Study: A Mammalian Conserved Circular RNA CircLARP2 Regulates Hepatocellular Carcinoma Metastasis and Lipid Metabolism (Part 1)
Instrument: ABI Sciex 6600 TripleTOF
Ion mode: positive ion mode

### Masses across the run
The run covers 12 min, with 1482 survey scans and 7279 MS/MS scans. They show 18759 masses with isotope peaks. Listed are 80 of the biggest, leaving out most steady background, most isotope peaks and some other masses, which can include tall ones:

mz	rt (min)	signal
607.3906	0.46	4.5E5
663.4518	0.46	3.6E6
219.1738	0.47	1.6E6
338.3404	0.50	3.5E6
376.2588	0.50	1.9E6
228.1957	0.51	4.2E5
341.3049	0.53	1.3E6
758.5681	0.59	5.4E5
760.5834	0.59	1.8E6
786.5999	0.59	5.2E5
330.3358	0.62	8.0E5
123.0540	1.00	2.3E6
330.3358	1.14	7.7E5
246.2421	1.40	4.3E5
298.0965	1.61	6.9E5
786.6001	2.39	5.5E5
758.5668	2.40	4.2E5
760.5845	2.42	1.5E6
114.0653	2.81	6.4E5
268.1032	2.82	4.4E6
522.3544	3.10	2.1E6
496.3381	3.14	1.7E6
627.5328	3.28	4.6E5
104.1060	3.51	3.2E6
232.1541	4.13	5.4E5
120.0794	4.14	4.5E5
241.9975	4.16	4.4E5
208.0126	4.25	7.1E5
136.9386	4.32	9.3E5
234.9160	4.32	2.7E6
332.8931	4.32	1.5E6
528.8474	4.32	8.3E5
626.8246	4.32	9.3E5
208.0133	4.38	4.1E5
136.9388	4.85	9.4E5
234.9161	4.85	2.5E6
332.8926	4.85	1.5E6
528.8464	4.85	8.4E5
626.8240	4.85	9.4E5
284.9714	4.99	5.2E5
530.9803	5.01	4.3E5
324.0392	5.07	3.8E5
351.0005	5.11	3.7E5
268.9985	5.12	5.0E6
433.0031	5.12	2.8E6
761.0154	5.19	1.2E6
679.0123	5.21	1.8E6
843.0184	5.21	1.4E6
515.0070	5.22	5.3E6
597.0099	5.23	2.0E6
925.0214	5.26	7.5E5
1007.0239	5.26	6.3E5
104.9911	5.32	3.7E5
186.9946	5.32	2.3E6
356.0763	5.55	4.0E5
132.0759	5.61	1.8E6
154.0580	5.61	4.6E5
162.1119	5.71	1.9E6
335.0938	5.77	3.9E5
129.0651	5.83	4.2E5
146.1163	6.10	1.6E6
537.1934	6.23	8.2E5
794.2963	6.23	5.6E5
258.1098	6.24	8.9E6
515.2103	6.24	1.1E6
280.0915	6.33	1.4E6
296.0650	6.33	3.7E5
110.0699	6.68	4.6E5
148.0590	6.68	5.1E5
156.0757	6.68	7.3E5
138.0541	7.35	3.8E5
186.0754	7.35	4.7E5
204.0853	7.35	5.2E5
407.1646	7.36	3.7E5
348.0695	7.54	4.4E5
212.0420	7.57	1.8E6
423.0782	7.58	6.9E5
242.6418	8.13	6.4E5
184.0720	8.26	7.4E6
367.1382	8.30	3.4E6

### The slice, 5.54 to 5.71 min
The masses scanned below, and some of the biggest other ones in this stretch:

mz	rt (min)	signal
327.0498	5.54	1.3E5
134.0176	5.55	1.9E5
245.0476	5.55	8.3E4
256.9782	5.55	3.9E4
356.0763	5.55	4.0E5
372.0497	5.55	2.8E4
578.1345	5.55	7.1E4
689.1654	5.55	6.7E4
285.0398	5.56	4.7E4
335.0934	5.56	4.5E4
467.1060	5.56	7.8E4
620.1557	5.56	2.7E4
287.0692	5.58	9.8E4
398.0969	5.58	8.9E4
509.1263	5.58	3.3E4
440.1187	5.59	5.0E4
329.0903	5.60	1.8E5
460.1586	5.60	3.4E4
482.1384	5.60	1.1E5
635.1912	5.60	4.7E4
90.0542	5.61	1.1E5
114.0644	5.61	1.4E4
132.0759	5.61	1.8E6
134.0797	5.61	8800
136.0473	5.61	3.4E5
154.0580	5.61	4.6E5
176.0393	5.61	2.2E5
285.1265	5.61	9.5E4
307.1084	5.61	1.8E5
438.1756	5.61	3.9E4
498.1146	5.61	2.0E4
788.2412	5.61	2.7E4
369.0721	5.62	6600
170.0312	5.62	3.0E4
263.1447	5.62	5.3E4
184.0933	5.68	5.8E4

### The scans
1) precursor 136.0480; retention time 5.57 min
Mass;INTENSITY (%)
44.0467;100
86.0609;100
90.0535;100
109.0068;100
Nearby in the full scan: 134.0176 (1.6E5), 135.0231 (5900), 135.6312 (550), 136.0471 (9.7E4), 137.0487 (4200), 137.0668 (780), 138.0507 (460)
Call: The ion is C4H7N3NaO+. Another ion of the same compound would help confirm this. Some main peaks are unassigned, so the spectrum may be mixed.

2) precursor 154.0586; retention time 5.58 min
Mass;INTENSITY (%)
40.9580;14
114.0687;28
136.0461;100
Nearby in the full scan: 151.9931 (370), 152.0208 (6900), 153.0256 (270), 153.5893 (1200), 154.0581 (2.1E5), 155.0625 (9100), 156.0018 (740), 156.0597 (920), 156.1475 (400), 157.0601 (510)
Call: The ion is C4H9N3NaO2+. Another ion of the same compound would help confirm this.

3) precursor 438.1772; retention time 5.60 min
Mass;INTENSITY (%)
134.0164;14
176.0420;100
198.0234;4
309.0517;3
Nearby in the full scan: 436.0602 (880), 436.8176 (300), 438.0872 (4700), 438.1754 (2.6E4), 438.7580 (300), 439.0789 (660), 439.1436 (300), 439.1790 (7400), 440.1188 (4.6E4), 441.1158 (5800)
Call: Formula candidates: C20H29N3O6P+, score 0.11.

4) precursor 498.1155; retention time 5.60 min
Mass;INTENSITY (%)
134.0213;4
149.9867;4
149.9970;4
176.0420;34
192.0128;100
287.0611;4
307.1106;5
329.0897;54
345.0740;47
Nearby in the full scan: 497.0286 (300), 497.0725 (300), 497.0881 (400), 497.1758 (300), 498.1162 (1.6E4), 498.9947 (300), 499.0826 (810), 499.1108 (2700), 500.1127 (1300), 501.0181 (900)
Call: Formula candidates: C20H24N3O10S+, score 0.09.

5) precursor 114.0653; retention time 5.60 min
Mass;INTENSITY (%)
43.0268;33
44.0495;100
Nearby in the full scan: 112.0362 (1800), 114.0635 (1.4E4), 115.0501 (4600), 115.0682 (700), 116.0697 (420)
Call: [M+H]+ of C4H7N3O; probably Creatinine, CN1CC(=O)NC1=N or a near isomer. (p = 0.70).
Peak assignments:
  m/z 44.0495 C2H6N+ (loss of C2H2N2O)
Possible structures for C4H7N3O [M+H]+ (probability):
  Creatinine, CN1CC(=O)NC1=N: 0.35
  something else: 0.65

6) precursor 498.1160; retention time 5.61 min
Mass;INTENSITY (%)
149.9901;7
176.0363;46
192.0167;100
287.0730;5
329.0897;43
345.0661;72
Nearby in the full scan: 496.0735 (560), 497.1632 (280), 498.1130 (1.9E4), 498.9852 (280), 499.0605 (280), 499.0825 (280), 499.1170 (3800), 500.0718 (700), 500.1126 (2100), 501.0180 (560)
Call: Formula candidates: C20H24N3O10S+, score 0.21.

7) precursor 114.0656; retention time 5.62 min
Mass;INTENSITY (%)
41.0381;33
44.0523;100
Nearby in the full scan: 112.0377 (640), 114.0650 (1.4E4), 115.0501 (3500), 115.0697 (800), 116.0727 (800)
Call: The ion is C4H8N3O+. A better scan would help confirm this. Some main peaks are unassigned, so the spectrum may be mixed.

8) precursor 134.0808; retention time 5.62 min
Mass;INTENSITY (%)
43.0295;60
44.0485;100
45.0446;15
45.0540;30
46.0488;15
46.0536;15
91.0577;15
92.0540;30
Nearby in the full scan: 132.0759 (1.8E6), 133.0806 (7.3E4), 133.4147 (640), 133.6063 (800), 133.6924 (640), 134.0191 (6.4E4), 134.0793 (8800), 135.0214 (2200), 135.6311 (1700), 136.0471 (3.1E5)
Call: Ion C5H12NO3+, likely [M+H]+ of C5H11NO3; structure open. Some main peaks are unassigned, so the spectrum may be mixed. The spectrum may be mixed.

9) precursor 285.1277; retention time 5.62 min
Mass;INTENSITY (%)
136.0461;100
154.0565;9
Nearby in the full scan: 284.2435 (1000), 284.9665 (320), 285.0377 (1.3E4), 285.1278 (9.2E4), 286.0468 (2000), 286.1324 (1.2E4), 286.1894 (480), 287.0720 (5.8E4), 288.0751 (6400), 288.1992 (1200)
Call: Elutes with scan 2, and the two masses fit one molecule, C4H9N3O2, as [M+Na]+ there and [2M+Na]+ here. That would make the ion C8H18N6NaO4+.
Possible structures for C4H9N3O2 [2M+Na]+ (probability):
  3-Guanidinopropionic acid, NC(N)=NCCC(=O)O: 0.23
  something else: 0.77

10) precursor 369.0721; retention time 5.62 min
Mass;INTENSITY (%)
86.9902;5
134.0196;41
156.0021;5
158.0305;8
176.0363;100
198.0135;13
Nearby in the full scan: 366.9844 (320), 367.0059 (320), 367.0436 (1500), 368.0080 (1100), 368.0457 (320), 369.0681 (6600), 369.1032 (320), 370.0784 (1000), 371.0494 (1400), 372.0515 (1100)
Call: Formula candidates: C15H17N2O7S+, score 0.09.

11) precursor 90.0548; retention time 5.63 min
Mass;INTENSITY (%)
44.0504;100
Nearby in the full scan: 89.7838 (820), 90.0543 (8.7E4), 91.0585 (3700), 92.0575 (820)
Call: The ion is C3H8NO2+. (p = 1.00). Likely class: Carboxylic acids and derivatives. Possibly formed in the source.
Peak assignments:
  m/z 44.0504 C2H6N+ (loss of CH2O2)

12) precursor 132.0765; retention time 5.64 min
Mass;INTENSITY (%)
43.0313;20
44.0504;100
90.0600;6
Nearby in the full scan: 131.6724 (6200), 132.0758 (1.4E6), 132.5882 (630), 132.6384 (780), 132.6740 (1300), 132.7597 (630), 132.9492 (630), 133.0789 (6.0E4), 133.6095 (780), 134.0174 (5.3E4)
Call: Comes out with scan 2, and together they fit one molecule, C4H9N3O2, as [M+Na]+ there and [M+H]+ here. [M+H]+ of C4H9N3O2; probably Creatine, CN(CC(=O)O)C(=N)N or a near isomer. (p = 0.72). Likely class: Carboxylic acids and derivatives.
Peak assignments:
  m/z 44.0504 C2H6N+ (loss of C2H4N2O2)
Possible structures for C4H9N3O2 [M+H]+ (probability):
  Creatine, CN(CC(=O)O)C(=N)N: 0.47
  something else: 0.53

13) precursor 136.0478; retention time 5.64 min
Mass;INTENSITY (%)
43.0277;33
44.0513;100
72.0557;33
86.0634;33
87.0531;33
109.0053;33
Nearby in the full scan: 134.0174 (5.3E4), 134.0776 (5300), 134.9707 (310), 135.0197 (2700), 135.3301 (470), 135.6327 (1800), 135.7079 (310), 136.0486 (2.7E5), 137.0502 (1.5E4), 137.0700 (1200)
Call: Appears at about the same time as scan 5, and the two masses fit one molecule, C4H7N3O, as [M+H]+ there and [M+Na]+ here. The ion is then C4H7N3NaO+.

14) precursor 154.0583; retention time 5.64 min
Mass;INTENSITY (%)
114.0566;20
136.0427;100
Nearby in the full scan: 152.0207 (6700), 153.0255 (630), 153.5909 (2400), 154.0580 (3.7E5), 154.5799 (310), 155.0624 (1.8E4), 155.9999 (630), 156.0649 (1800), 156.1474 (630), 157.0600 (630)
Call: Comes out with scan 12, and together they fit one molecule, C4H9N3O2, as [M+H]+ there and [M+Na]+ here. So this ion is probably C4H9N3NaO2+.

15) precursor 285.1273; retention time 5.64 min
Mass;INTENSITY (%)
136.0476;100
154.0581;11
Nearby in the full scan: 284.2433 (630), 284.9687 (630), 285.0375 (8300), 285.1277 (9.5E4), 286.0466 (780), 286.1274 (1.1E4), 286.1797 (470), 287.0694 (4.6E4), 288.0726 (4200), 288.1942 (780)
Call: Appears at about the same time as scan 2, and the two masses fit one molecule, C4H9N3O2, as [M+Na]+ there and [2M+Na]+ here. [2M+Na]+ of C4H9N3O2, probably Creatine, CN(CC(=O)O)C(=N)N. (p = 0.85) Likely class: Carboxylic acids and derivatives. Another ion of the same compound would help confirm this.

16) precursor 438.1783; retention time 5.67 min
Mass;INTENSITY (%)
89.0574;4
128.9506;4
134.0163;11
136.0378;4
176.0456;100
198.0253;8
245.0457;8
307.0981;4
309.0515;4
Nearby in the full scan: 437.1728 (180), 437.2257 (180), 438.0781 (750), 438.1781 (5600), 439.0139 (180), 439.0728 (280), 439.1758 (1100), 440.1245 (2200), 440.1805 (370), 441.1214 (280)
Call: Formula candidates: C20H29N3O6P+, score 0.11.

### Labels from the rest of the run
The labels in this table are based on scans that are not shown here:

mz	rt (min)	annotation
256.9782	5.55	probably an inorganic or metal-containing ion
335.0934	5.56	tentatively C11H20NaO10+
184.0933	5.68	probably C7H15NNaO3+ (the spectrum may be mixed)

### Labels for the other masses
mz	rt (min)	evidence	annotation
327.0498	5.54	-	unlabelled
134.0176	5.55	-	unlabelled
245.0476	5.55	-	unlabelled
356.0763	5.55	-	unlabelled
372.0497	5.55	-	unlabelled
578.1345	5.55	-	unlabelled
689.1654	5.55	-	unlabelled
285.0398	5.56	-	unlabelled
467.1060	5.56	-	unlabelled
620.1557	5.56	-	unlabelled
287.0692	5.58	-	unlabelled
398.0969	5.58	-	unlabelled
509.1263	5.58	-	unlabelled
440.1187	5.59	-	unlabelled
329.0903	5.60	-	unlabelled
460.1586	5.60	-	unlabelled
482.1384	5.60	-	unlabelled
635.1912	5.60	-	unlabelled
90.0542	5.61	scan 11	C3H8NO2+
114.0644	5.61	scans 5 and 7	likely Creatinine or an isomer, C4H7N3O [M+H]+
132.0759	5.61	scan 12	likely Creatine or an isomer, C4H9N3O2 [M+H]+
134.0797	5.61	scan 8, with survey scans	probably an isotope peak of 132.0759, and not the ion that its scan alone suggests
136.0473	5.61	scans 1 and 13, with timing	probably [M+Na]+ of the molecule that gives 114.0644 (likely Creatinine or an isomer)
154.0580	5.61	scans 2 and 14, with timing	probably [M+Na]+ of the molecule that gives 132.0759 (likely Creatine or an isomer)
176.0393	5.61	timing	probably [M+2Na-H]+ of the molecule that gives 132.0759 (likely Creatine or an isomer)
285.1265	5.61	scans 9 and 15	likely Creatine, C4H9N3O2 [2M+Na]+
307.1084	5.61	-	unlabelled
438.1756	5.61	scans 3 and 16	unlabelled
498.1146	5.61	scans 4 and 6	unlabelled
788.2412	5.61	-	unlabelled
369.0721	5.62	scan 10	unlabelled
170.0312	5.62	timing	probably [M+K]+ of the molecule that gives 132.0759 (likely Creatine or an isomer)
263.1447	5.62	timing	probably [2M+H]+ of the molecule that gives 132.0759 (likely Creatine or an isomer)

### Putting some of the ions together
- At 5.61 min, 5 masses probably come from one molecule, likely Creatine or an isomer (C4H9N3O2): 132.0759 [M+H]+, 154.0580 [M+Na]+, 170.0312 [M+K]+, 176.0393 [M+2Na-H]+ and 263.1447 [2M+H]+.
- At 5.61 min, 2 masses probably come from one molecule, likely Creatinine or an isomer (C4H7N3O): 114.0644 [M+H]+ and 136.0473 [M+Na]+.